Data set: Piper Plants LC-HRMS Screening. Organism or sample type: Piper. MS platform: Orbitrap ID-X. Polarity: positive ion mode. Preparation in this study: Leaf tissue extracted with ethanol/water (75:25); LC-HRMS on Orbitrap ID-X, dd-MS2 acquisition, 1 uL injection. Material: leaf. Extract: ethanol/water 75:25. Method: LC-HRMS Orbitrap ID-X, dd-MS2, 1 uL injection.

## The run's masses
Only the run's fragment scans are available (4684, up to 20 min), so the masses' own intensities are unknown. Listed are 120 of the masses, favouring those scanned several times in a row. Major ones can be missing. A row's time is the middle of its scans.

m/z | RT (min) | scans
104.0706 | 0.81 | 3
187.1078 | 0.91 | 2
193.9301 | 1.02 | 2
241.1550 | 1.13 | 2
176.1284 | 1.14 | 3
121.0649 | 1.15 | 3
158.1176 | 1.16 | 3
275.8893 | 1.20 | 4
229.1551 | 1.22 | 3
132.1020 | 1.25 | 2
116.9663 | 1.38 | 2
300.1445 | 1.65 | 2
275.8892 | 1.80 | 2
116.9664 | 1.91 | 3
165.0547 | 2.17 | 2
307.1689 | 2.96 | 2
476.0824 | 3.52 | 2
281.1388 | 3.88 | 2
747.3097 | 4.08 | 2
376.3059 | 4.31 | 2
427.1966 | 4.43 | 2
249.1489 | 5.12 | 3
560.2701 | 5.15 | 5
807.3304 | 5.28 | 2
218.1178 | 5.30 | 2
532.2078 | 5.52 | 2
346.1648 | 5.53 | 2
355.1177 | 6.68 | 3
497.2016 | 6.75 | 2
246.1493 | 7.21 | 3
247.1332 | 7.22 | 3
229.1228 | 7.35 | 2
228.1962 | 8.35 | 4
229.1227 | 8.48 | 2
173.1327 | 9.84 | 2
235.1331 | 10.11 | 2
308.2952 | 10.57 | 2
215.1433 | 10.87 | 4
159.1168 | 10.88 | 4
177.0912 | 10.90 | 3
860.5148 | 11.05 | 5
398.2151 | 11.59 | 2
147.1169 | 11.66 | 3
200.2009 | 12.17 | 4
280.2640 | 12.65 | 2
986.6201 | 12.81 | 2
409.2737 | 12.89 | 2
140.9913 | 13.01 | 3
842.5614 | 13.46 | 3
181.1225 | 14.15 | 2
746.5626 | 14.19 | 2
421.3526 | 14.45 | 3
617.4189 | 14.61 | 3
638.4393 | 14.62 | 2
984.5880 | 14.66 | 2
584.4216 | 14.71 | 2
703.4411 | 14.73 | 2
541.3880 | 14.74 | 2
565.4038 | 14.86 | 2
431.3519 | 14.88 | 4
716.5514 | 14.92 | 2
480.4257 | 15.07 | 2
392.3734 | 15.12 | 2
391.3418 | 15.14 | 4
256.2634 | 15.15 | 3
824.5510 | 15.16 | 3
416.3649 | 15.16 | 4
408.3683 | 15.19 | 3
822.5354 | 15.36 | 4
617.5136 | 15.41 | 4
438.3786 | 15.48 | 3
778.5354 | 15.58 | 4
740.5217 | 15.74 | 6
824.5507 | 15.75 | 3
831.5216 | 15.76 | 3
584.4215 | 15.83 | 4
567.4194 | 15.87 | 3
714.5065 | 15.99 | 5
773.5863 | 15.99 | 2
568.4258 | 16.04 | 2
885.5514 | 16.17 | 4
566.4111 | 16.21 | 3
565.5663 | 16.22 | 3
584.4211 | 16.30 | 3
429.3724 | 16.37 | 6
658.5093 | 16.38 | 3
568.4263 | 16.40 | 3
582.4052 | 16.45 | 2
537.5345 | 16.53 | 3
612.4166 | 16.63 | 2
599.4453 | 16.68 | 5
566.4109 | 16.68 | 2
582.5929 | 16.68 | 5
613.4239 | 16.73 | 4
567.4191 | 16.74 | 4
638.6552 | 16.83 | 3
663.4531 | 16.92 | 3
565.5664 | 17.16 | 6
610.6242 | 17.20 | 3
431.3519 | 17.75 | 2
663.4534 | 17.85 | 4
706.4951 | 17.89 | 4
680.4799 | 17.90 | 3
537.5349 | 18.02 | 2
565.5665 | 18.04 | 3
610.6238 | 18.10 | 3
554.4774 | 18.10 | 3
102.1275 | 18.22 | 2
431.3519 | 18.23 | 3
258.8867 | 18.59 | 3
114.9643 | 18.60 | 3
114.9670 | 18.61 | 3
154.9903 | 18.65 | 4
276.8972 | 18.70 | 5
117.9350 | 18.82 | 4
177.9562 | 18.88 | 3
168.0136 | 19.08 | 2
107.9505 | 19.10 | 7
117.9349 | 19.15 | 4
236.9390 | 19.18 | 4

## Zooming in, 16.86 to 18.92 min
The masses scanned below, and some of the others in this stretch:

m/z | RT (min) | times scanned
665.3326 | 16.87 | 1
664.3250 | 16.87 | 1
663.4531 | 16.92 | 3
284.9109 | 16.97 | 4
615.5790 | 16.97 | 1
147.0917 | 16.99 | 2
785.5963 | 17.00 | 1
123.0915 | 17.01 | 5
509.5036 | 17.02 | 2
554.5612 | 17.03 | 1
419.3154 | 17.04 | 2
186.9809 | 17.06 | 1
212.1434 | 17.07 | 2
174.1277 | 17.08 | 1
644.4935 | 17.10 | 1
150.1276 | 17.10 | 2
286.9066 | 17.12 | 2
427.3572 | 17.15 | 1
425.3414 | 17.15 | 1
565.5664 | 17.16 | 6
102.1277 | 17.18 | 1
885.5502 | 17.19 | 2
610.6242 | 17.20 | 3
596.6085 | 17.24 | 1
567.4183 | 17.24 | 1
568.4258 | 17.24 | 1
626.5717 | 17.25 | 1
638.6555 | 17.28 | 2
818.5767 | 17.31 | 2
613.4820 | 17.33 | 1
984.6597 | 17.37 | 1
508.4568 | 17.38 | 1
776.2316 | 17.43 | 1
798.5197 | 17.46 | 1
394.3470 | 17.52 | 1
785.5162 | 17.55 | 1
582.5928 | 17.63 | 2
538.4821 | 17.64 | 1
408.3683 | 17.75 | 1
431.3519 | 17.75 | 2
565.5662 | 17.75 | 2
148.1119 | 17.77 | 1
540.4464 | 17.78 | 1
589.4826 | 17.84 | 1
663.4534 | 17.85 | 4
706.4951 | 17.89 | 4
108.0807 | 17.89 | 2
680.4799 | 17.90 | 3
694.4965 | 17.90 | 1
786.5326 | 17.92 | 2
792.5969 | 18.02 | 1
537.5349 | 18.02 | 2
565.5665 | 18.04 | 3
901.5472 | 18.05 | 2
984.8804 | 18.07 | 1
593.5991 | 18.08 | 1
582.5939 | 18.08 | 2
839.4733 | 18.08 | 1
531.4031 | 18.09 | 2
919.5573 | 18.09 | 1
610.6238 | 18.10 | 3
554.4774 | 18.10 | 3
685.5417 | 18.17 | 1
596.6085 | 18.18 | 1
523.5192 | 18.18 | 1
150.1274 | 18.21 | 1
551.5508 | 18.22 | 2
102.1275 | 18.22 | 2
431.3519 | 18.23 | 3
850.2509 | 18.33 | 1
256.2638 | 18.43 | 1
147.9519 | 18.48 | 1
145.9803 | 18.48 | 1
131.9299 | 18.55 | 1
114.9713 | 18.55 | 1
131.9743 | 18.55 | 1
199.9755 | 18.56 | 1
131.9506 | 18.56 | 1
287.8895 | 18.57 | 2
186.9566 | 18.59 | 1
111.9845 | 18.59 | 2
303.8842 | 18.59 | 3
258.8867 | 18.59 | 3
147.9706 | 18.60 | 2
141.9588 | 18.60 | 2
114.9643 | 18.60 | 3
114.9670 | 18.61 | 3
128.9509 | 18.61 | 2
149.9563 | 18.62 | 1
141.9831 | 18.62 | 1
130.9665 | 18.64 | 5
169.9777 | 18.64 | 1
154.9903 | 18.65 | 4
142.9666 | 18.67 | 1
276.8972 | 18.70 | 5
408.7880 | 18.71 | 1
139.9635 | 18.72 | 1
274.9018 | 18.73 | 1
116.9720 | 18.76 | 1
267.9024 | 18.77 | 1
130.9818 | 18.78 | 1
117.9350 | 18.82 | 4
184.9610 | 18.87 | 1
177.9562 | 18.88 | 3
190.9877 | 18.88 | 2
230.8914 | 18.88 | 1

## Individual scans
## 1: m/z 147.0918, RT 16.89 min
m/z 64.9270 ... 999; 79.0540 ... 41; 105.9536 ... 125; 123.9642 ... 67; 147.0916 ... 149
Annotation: Best ion formula, uncertain: C9H11N2+. This spectrum alone may not be enough to confirm it. Some main peaks are unassigned, so the spectrum may be mixed.

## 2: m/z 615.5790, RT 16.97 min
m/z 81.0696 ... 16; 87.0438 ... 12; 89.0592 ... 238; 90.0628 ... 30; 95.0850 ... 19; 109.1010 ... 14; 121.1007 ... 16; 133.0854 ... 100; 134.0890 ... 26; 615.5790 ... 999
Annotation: [M+Na]+ of C38H76N2O2; a weak lead is CCCCCCCCCCCCCCCCCC(=O)NCCNC(=O)CCCCCCCCCCCCCCCCC or something close to it. Another ion of the same compound would help confirm this.
Annotated peaks: 81.0696 = C6H9+; 87.0438 = C4H7O2+; 95.0850 = C7H11+; 109.1010 = C8H13+; 121.1007 = C9H13+; 615.5790 = precursor

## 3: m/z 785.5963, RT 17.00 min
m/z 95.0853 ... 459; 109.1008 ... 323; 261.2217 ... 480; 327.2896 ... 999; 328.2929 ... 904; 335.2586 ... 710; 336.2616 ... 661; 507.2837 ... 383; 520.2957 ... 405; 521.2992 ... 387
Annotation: Fragments with one fitting formula: 109.1008 C8H13+, 95.0853 C7H11+. No formula scored well. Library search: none.

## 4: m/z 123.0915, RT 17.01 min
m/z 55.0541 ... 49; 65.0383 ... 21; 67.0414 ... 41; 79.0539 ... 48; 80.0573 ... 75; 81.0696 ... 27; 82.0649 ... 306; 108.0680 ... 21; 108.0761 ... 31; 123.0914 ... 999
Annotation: Tentative formulas, best first: C7H11N2+ 0.87. If right, neutral C7H10N2, [M+H]+. If C7H11N2+: assigned ions: 82.0649 C5H8N+, 81.0696 C6H9+, 79.0539 C6H7+, 65.0383 C5H5+, 55.0541 C4H7+. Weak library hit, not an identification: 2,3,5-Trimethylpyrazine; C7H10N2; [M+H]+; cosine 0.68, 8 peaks.

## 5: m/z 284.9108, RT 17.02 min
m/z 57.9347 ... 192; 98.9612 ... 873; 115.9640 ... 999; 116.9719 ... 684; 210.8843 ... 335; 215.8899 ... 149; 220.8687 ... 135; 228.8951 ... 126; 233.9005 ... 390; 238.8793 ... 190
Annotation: Reads as inorganic or metal-containing ion.

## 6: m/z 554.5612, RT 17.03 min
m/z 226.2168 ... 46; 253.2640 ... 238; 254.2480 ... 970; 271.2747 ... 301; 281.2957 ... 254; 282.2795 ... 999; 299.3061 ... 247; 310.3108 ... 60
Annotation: Tentative formulas, best first: C34H72N3O2+ 0.23. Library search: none.

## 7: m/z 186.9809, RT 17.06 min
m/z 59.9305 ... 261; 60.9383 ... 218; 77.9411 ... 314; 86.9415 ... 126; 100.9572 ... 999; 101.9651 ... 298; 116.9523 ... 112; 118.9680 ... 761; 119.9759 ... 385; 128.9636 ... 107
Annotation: Reads as inorganic or metal-containing ion.

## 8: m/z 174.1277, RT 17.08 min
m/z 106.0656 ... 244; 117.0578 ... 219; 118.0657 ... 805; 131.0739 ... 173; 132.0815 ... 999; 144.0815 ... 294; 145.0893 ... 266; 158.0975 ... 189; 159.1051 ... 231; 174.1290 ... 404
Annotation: Mass differences fit C3H6 to 132.0815, C4H8 to 118.0657, C5H8 to 106.0656. Fragments with one fitting formula: 106.0656 C7H8N+. No formula scored well. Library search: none.

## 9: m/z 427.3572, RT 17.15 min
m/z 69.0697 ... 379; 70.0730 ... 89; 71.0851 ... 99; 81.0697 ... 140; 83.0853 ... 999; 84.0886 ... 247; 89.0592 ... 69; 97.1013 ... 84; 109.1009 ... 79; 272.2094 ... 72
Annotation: Ion C29H47O2+, likely [M+H]+ of C29H46O2; structure open. Likely class: Steroids and steroid derivatives.
Ranked candidates for C29H46O2 [M+H]+: 7-Oxostigmasterol, CCC(C=CC(C)C1CCC2C3C(=O)C=C4CC(O)CCC4(C)C3CCC12C)C(C)C: 0.23; 6-Hydroxystigmasta-4,22-dien-3-one, CCC(C=CC(C)C1CCC2C3CC(O)C4=CC(=O)CCC4(C)C3CCC12C)C(C)C: 0.17; CCC(C=CC(C)C1CCC2C3CC(=O)C4CC5OC5CC4(C)C3CCC12C)C(C)C: 0.13; CCC(C=CC(C)C1CCC2C3CC=C4CC(O)CC(=O)C4(C)C3CCC12C)C(C)C: 0.08; none of these: 0.39
Annotated peaks: 69.0697 = C5H9+; 71.0851 = C5H11+; 81.0697 = C6H9+; 83.0853 = C6H11+; 97.1013 = C7H13+; 109.1009 = C8H13+

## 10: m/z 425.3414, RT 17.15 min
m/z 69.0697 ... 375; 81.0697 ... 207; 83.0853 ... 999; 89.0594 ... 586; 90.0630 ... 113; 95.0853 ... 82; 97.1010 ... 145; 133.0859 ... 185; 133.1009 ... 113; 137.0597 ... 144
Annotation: [M+H]+ of C29H44O2; best candidate, uncertain: stigmasta-4,22-diene-3,6-dione, CCC(C=CC(C)C1CCC2C3CC(=O)C4=CC(=O)CCC4(C)C3CCC12C)C(C)C. Likely class: Steroids and steroid derivatives.
Ranked candidates for C29H44O2 [M+H]+: stigmasta-4,22-diene-3,6-dione, CCC(C=CC(C)C1CCC2C3CC(=O)C4=CC(=O)CCC4(C)C3CCC12C)C(C)C: 0.64; CCC(C=CC(C)C1CCC2C3CC=C4CC(=O)CCC4(C)C3C(=O)CC12C)C(C)C: 0.12; C=C(CCC(C)C1CCC2C3CC(=O)C4=CC(=O)CCC4(C)C3CCC12C)C(C)CC: 0.04; CCC(C=CC(C)C1CCC2C3C(=O)C=C4CC(=O)CCC4(C)C3CCC12C)C(C)C: 0.04; none of these: 0.16
Annotated peaks: 69.0697 = C5H9+; 81.0697 = C6H9+; 83.0853 = C6H11+; 95.0853 = C7H11+; 97.1010 = C7H13+; 133.1009 = C10H13+; 137.0597 = C8H9O2+

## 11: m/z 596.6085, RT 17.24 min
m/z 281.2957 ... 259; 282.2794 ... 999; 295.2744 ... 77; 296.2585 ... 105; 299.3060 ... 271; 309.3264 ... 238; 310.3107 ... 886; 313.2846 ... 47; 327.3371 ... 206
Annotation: Best ion formula, uncertain: C37H78N3O2+.
Ranked candidates for C37H74N2O2 [M+NH4]+: N-[2-(heptadecanoylamino)ethyl]octadecanamide, CCCCCCCCCCCCCCCCCC(=O)NCCNC(=O)CCCCCCCCCCCCCCCC: 0.50; none of these: 0.50
Annotated peaks: 281.2957 = C18H37N2+; 282.2794 = C18H36NO+; 295.2744 = C18H35N2O+; 296.2585 = C18H34NO2+; 299.3060 = C18H39N2O+; 309.3264 = C20H41N2+; 310.3107 = C20H40NO+; 313.2846 = C18H37N2O2+; 327.3371 = C20H43N2O+

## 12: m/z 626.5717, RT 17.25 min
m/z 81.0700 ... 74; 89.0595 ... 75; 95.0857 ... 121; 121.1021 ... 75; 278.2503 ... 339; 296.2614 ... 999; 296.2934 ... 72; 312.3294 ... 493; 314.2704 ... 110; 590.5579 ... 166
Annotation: Best ion formula, uncertain: C38H76NO5+.

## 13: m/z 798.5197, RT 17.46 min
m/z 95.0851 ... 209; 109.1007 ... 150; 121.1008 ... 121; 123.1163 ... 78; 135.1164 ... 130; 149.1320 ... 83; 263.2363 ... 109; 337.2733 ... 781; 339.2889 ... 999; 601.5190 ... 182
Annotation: Fragments with one fitting formula: 149.1320 C11H17+, 135.1164 C10H15+, 123.1163 C9H15+, 121.1008 C9H13+, 109.1007 C8H13+, 95.0851 C7H11+. No formula scored well. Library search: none.

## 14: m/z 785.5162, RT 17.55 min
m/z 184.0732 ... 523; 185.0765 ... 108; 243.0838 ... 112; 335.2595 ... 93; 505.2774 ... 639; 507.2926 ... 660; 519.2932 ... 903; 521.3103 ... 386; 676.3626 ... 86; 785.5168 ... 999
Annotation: No formula scored well. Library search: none.

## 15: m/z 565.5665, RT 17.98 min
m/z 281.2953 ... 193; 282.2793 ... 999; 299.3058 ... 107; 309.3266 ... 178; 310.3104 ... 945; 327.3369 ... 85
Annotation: Likely N-[2-(hexadecanoylamino)ethyl]octadecanamide, CCCCCCCCCCCCCCCCCC(=O)NCCNC(=O)CCCCCCCCCCCCCCC or a close isomer (C36H72N2O2, [M+H]+). Likely class: Fatty Acyls.
Annotated peaks: 281.2953 = C18H37N2+; 282.2793 = C18H36NO+; 299.3058 = C18H39N2O+; 309.3266 = C20H41N2+; 310.3104 = C20H40NO+; 327.3369 = C20H43N2O+

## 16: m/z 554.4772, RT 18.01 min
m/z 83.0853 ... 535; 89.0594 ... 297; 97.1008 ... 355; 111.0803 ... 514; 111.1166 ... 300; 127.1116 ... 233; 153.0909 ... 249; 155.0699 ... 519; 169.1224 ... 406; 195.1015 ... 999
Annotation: Fragments with one fitting formula: 169.1224 C10H17O2+, 155.0699 C8H11O3+, 153.0909 C9H13O2+, 127.1116 C8H15O+, 111.1166 C8H15+, 111.0803 C7H11O+, 97.1008 C7H13+, 89.0594 C4H9O2+, 83.0853 C6H11+. No formula scored well. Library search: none.

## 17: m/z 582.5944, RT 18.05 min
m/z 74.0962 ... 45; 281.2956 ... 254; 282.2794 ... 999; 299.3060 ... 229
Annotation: Elutes with scan 15, and together they fit one molecule, C36H72N2O2, as [M+H]+ there and [M+NH4]+ here. [M+NH4]+ of C36H72N2O2; a weak lead is N-[2-(hexadecanoylamino)ethyl]octadecanamide, CCCCCCCCCCCCCCCCCC(=O)NCCNC(=O)CCCCCCCCCCCCCCC or something close to it.
Ranked candidates for C36H72N2O2 [M+NH4]+: N-[2-(hexadecanoylamino)ethyl]octadecanamide, CCCCCCCCCCCCCCCCCC(=O)NCCNC(=O)CCCCCCCCCCCCCCC: 0.38; none of these: 0.62
Annotated peaks: 74.0962 = C4H12N+; 281.2956 = C18H37N2+; 282.2794 = C18H36NO+; 299.3060 = C18H39N2O+

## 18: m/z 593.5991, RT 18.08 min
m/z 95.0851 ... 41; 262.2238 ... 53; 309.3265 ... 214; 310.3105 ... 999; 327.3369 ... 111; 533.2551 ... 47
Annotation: Likely CCCCCCCCCCCCCCCCCC(=O)NCCNC(=O)CCCCCCCCCCCCCCCCC or a close isomer (C38H76N2O2, [M+H]+). Likely class: Fatty Acyls.
Annotated peaks: 95.0851 = C7H11+; 309.3265 = C20H41N2+; 310.3105 = C20H40NO+; 327.3369 = C20H43N2O+

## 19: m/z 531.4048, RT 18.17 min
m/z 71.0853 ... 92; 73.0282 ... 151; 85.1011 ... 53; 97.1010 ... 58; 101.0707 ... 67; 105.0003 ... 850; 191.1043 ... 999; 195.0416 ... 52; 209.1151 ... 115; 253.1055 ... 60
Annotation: Fragments with one fitting formula: 101.0707 C4H9N2O+, 97.1010 C7H13+, 85.1011 C6H13+, 73.0282 C3H5O2+, 71.0853 C5H11+. No formula scored well. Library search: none.

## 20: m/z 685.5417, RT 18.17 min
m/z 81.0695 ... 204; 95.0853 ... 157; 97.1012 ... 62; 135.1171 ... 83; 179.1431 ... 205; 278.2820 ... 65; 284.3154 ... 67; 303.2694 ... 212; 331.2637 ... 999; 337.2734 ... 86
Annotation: Fragments with one fitting formula: 135.1171 C10H15+, 97.1012 C7H13+, 95.0853 C7H11+, 81.0695 C6H9+. No formula scored well. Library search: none.

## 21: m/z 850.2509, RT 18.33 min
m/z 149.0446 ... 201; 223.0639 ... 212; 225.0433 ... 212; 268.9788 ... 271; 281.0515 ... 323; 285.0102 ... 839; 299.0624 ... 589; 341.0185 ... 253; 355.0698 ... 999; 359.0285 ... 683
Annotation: Fragments with one fitting formula: 149.0446 C5H9O5+. No formula scored well. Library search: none.

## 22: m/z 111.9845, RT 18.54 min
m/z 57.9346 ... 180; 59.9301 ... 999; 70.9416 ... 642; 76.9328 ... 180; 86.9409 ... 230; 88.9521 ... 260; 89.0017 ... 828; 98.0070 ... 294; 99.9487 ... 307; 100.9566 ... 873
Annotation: Reads as inorganic or metal-containing ion.

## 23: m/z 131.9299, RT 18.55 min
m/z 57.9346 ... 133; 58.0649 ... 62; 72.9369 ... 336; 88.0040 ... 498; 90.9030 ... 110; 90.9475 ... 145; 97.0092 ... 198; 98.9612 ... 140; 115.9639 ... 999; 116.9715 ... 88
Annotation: Reads as inorganic or metal-containing ion.

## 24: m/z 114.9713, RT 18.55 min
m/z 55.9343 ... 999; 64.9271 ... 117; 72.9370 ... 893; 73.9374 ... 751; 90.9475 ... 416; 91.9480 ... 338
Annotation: Reads as iron adduct ion (FeC2H5NO+).

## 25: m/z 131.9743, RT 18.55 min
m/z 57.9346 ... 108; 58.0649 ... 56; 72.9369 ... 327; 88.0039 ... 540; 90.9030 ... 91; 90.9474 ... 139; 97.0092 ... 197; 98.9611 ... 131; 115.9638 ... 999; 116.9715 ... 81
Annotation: Reads as inorganic or metal-containing ion.

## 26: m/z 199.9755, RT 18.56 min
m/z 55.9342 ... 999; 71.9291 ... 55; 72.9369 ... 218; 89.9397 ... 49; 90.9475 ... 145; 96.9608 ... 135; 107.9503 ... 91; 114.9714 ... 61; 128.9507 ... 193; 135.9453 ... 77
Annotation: Reads as inorganic or metal-containing ion.

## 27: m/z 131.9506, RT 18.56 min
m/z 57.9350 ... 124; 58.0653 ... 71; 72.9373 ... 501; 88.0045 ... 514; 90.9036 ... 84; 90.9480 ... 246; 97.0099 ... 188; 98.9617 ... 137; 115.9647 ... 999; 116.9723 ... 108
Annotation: Reads as inorganic or metal-containing ion.

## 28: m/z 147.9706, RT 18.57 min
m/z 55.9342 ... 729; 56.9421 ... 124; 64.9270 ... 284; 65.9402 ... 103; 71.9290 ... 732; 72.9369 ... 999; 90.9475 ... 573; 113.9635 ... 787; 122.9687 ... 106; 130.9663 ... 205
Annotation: Reads as inorganic or metal-containing ion.

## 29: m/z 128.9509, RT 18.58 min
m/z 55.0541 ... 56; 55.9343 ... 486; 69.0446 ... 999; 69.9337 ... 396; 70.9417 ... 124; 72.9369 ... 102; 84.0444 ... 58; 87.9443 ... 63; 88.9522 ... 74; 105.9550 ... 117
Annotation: Reads as inorganic or metal-containing ion. This scan alone may not settle the call.

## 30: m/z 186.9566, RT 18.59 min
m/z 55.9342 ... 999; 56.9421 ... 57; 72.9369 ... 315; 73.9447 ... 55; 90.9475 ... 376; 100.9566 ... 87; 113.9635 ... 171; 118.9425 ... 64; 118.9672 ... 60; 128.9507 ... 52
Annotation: Reads as inorganic or metal-containing ion.

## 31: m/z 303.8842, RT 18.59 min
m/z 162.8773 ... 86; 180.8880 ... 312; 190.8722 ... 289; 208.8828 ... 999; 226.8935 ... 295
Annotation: Reads as inorganic or metal-containing ion.

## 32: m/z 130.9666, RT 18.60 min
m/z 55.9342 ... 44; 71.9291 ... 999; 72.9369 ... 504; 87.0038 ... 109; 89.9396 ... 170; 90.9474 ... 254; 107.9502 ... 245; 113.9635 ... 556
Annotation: Reads as inorganic or metal-containing ion.

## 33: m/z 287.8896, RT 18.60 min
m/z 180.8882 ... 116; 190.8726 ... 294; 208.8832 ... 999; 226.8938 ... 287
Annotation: Reads as inorganic or metal-containing ion.

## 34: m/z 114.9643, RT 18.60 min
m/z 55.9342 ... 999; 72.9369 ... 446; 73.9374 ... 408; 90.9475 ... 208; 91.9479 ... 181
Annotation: Reads as inorganic or metal-containing ion.

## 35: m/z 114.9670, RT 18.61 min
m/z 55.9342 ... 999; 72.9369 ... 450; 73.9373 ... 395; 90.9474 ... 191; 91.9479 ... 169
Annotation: Reads as inorganic or metal-containing ion.

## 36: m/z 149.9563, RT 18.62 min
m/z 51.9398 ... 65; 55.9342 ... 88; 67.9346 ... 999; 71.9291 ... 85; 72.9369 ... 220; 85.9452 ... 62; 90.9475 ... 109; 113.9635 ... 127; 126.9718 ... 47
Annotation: Reads as inorganic or metal-containing ion.

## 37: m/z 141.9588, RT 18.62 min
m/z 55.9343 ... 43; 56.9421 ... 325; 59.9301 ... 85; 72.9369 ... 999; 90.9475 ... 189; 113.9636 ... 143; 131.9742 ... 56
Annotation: Reads as inorganic or metal-containing ion.

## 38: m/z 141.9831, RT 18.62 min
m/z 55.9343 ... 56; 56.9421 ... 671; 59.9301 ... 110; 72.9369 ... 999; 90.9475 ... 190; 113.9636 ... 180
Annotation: Reads as inorganic or metal-containing ion.

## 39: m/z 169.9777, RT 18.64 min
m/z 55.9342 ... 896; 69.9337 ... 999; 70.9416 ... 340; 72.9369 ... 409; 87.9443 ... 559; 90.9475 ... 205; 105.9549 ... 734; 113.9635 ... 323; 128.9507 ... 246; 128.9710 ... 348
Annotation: Reads as inorganic or metal-containing ion.

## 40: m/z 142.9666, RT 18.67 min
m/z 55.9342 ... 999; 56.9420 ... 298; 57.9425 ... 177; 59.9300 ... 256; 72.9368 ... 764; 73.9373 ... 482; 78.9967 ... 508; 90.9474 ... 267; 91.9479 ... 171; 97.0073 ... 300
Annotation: Reads as inorganic or metal-containing ion.

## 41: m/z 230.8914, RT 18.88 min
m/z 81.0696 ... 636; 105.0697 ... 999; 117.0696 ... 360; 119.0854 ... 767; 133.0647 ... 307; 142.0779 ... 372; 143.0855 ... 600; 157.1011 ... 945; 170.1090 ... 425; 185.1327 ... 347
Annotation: No formula scored well. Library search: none.

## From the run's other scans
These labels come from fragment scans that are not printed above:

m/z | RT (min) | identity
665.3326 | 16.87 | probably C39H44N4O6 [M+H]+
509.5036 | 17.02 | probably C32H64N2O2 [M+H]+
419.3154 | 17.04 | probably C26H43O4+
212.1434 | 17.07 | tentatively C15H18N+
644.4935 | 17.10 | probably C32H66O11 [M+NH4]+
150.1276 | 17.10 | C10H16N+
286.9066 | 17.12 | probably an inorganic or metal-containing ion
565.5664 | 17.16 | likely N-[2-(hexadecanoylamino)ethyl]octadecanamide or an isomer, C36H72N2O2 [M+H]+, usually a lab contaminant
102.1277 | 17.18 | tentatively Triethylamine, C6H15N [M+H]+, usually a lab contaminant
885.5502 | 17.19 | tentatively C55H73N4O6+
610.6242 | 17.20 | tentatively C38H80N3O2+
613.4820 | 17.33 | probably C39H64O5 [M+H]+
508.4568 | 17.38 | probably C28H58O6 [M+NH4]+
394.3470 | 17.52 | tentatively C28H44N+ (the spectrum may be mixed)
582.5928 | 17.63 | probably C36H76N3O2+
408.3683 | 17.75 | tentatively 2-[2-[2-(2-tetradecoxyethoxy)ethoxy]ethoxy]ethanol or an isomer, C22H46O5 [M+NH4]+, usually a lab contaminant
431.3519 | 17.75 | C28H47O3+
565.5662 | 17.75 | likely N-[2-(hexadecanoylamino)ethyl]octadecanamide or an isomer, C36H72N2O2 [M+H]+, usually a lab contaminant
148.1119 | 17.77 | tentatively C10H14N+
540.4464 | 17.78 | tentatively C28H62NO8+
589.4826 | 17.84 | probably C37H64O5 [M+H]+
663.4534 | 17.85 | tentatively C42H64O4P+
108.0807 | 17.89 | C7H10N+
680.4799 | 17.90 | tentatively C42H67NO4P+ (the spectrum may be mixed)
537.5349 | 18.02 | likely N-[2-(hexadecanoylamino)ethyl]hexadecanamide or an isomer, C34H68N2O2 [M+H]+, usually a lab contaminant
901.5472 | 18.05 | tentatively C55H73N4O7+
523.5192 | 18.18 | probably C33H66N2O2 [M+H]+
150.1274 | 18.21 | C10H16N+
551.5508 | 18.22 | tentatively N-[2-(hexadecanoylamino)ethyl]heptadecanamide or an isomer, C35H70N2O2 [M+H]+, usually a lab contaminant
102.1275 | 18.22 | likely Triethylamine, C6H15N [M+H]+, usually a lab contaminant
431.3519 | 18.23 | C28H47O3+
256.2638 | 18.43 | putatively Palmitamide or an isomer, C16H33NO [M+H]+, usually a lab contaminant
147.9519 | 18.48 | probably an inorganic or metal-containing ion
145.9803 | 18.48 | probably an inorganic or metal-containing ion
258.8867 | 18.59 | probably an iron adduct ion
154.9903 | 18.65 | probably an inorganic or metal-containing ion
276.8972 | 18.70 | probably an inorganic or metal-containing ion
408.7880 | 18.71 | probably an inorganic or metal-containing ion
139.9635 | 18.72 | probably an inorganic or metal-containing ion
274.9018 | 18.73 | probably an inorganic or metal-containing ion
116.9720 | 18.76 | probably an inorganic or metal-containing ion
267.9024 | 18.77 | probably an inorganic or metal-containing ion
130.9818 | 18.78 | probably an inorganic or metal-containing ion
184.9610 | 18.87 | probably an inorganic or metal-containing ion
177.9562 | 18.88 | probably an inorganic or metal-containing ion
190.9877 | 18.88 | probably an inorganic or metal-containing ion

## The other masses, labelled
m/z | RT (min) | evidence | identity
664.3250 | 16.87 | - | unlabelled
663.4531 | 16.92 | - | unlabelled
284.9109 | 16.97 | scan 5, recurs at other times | probably an inorganic or metal-containing ion (perhaps background, or a peak's tail)
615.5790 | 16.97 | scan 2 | tentatively CCCCCCCCCCCCCCCCCC(=O)NCCNC(=O)CCCCCCCCCCCCCCCCC or an isomer, C38H76N2O2 [M+Na]+, usually a lab contaminant
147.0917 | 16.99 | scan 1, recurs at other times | tentatively C9H11N2+ (the spectrum may be mixed) (perhaps background, or a peak's tail)
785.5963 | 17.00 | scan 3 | unlabelled
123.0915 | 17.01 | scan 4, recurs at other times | unlabelled (perhaps background, or a peak's tail)
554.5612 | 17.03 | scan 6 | unlabelled
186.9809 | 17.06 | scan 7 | probably an inorganic or metal-containing ion
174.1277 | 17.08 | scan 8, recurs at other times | unlabelled (perhaps background, or a peak's tail)
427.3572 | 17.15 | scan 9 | probably C29H46O2 [M+H]+
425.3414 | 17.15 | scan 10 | tentatively stigmasta-4,22-diene-3,6-dione, C29H44O2 [M+H]+
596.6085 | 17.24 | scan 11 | tentatively C37H78N3O2+
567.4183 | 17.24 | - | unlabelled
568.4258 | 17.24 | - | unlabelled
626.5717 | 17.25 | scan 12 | tentatively C38H76NO5+
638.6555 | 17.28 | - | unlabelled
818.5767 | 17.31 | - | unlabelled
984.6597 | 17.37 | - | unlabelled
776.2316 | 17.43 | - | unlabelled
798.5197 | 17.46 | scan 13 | unlabelled
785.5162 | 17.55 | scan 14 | unlabelled
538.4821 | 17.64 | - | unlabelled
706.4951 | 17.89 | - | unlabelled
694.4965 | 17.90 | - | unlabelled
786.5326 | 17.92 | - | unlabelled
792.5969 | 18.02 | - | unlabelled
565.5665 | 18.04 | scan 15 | likely N-[2-(hexadecanoylamino)ethyl]octadecanamide or an isomer, C36H72N2O2 [M+H]+, usually a lab contaminant
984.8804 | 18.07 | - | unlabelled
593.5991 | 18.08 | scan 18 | likely CCCCCCCCCCCCCCCCCC(=O)NCCNC(=O)CCCCCCCCCCCCCCCCC or an isomer, C38H76N2O2 [M+H]+, usually a lab contaminant
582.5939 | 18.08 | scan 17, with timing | probably [M+NH4]+ of the molecule that gives 565.5665 (likely N-[2-(hexadecanoylamino)ethyl]octadecanamide or an isomer), usually a lab contaminant
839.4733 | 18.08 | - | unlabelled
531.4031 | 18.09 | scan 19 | unlabelled
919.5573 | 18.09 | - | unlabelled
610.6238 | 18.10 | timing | probably [M+NH4]+ of the molecule that gives 593.5991 (C38H76N2O2), usually a lab contaminant
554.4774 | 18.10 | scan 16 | unlabelled
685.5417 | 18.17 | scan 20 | unlabelled
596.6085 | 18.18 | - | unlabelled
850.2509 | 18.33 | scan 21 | unlabelled
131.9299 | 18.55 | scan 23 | probably an inorganic or metal-containing ion
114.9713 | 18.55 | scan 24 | probably an iron adduct ion
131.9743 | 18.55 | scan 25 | probably an inorganic or metal-containing ion
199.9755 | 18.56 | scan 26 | probably an inorganic or metal-containing ion
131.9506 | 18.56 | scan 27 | probably an inorganic or metal-containing ion
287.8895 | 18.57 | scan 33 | probably an inorganic or metal-containing ion
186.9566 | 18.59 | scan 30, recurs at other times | probably an inorganic or metal-containing ion (perhaps background, or a peak's tail)
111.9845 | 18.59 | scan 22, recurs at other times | probably an inorganic or metal-containing ion (perhaps background, or a peak's tail)
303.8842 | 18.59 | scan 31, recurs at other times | probably an inorganic or metal-containing ion (perhaps background, or a peak's tail)
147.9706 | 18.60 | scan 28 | probably an inorganic or metal-containing ion
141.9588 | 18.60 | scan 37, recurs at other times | probably an inorganic or metal-containing ion (perhaps background, or a peak's tail)
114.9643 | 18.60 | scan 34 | probably an inorganic or metal-containing ion
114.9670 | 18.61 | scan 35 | probably an inorganic or metal-containing ion
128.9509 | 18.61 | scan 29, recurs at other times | probably an inorganic or metal-containing ion (perhaps background, or a peak's tail)
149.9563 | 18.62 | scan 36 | probably an inorganic or metal-containing ion
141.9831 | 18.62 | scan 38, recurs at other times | probably an inorganic or metal-containing ion (perhaps background, or a peak's tail)
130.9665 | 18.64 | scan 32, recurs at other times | probably an inorganic or metal-containing ion (perhaps background, or a peak's tail)
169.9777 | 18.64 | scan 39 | probably an inorganic or metal-containing ion
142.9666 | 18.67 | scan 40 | probably an inorganic or metal-containing ion
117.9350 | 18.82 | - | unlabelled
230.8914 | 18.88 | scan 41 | unlabelled

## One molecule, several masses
- At 18.04 min, 2 masses probably come from one molecule, likely N-[2-(hexadecanoylamino)ethyl]octadecanamide or an isomer (C36H72N2O2), usually a lab contaminant: 565.5665 [M+H]+ and 582.5939 [M+NH4]+.
- At 18.08 min, 2 masses probably come from one molecule, likely CCCCCCCCCCCCCCCCCC(=O)NCCNC(=O)CCCCCCCCCCCCCCCCC or an isomer (C38H76N2O2), usually a lab contaminant: 593.5991 [M+H]+ and 610.6238 [M+NH4]+.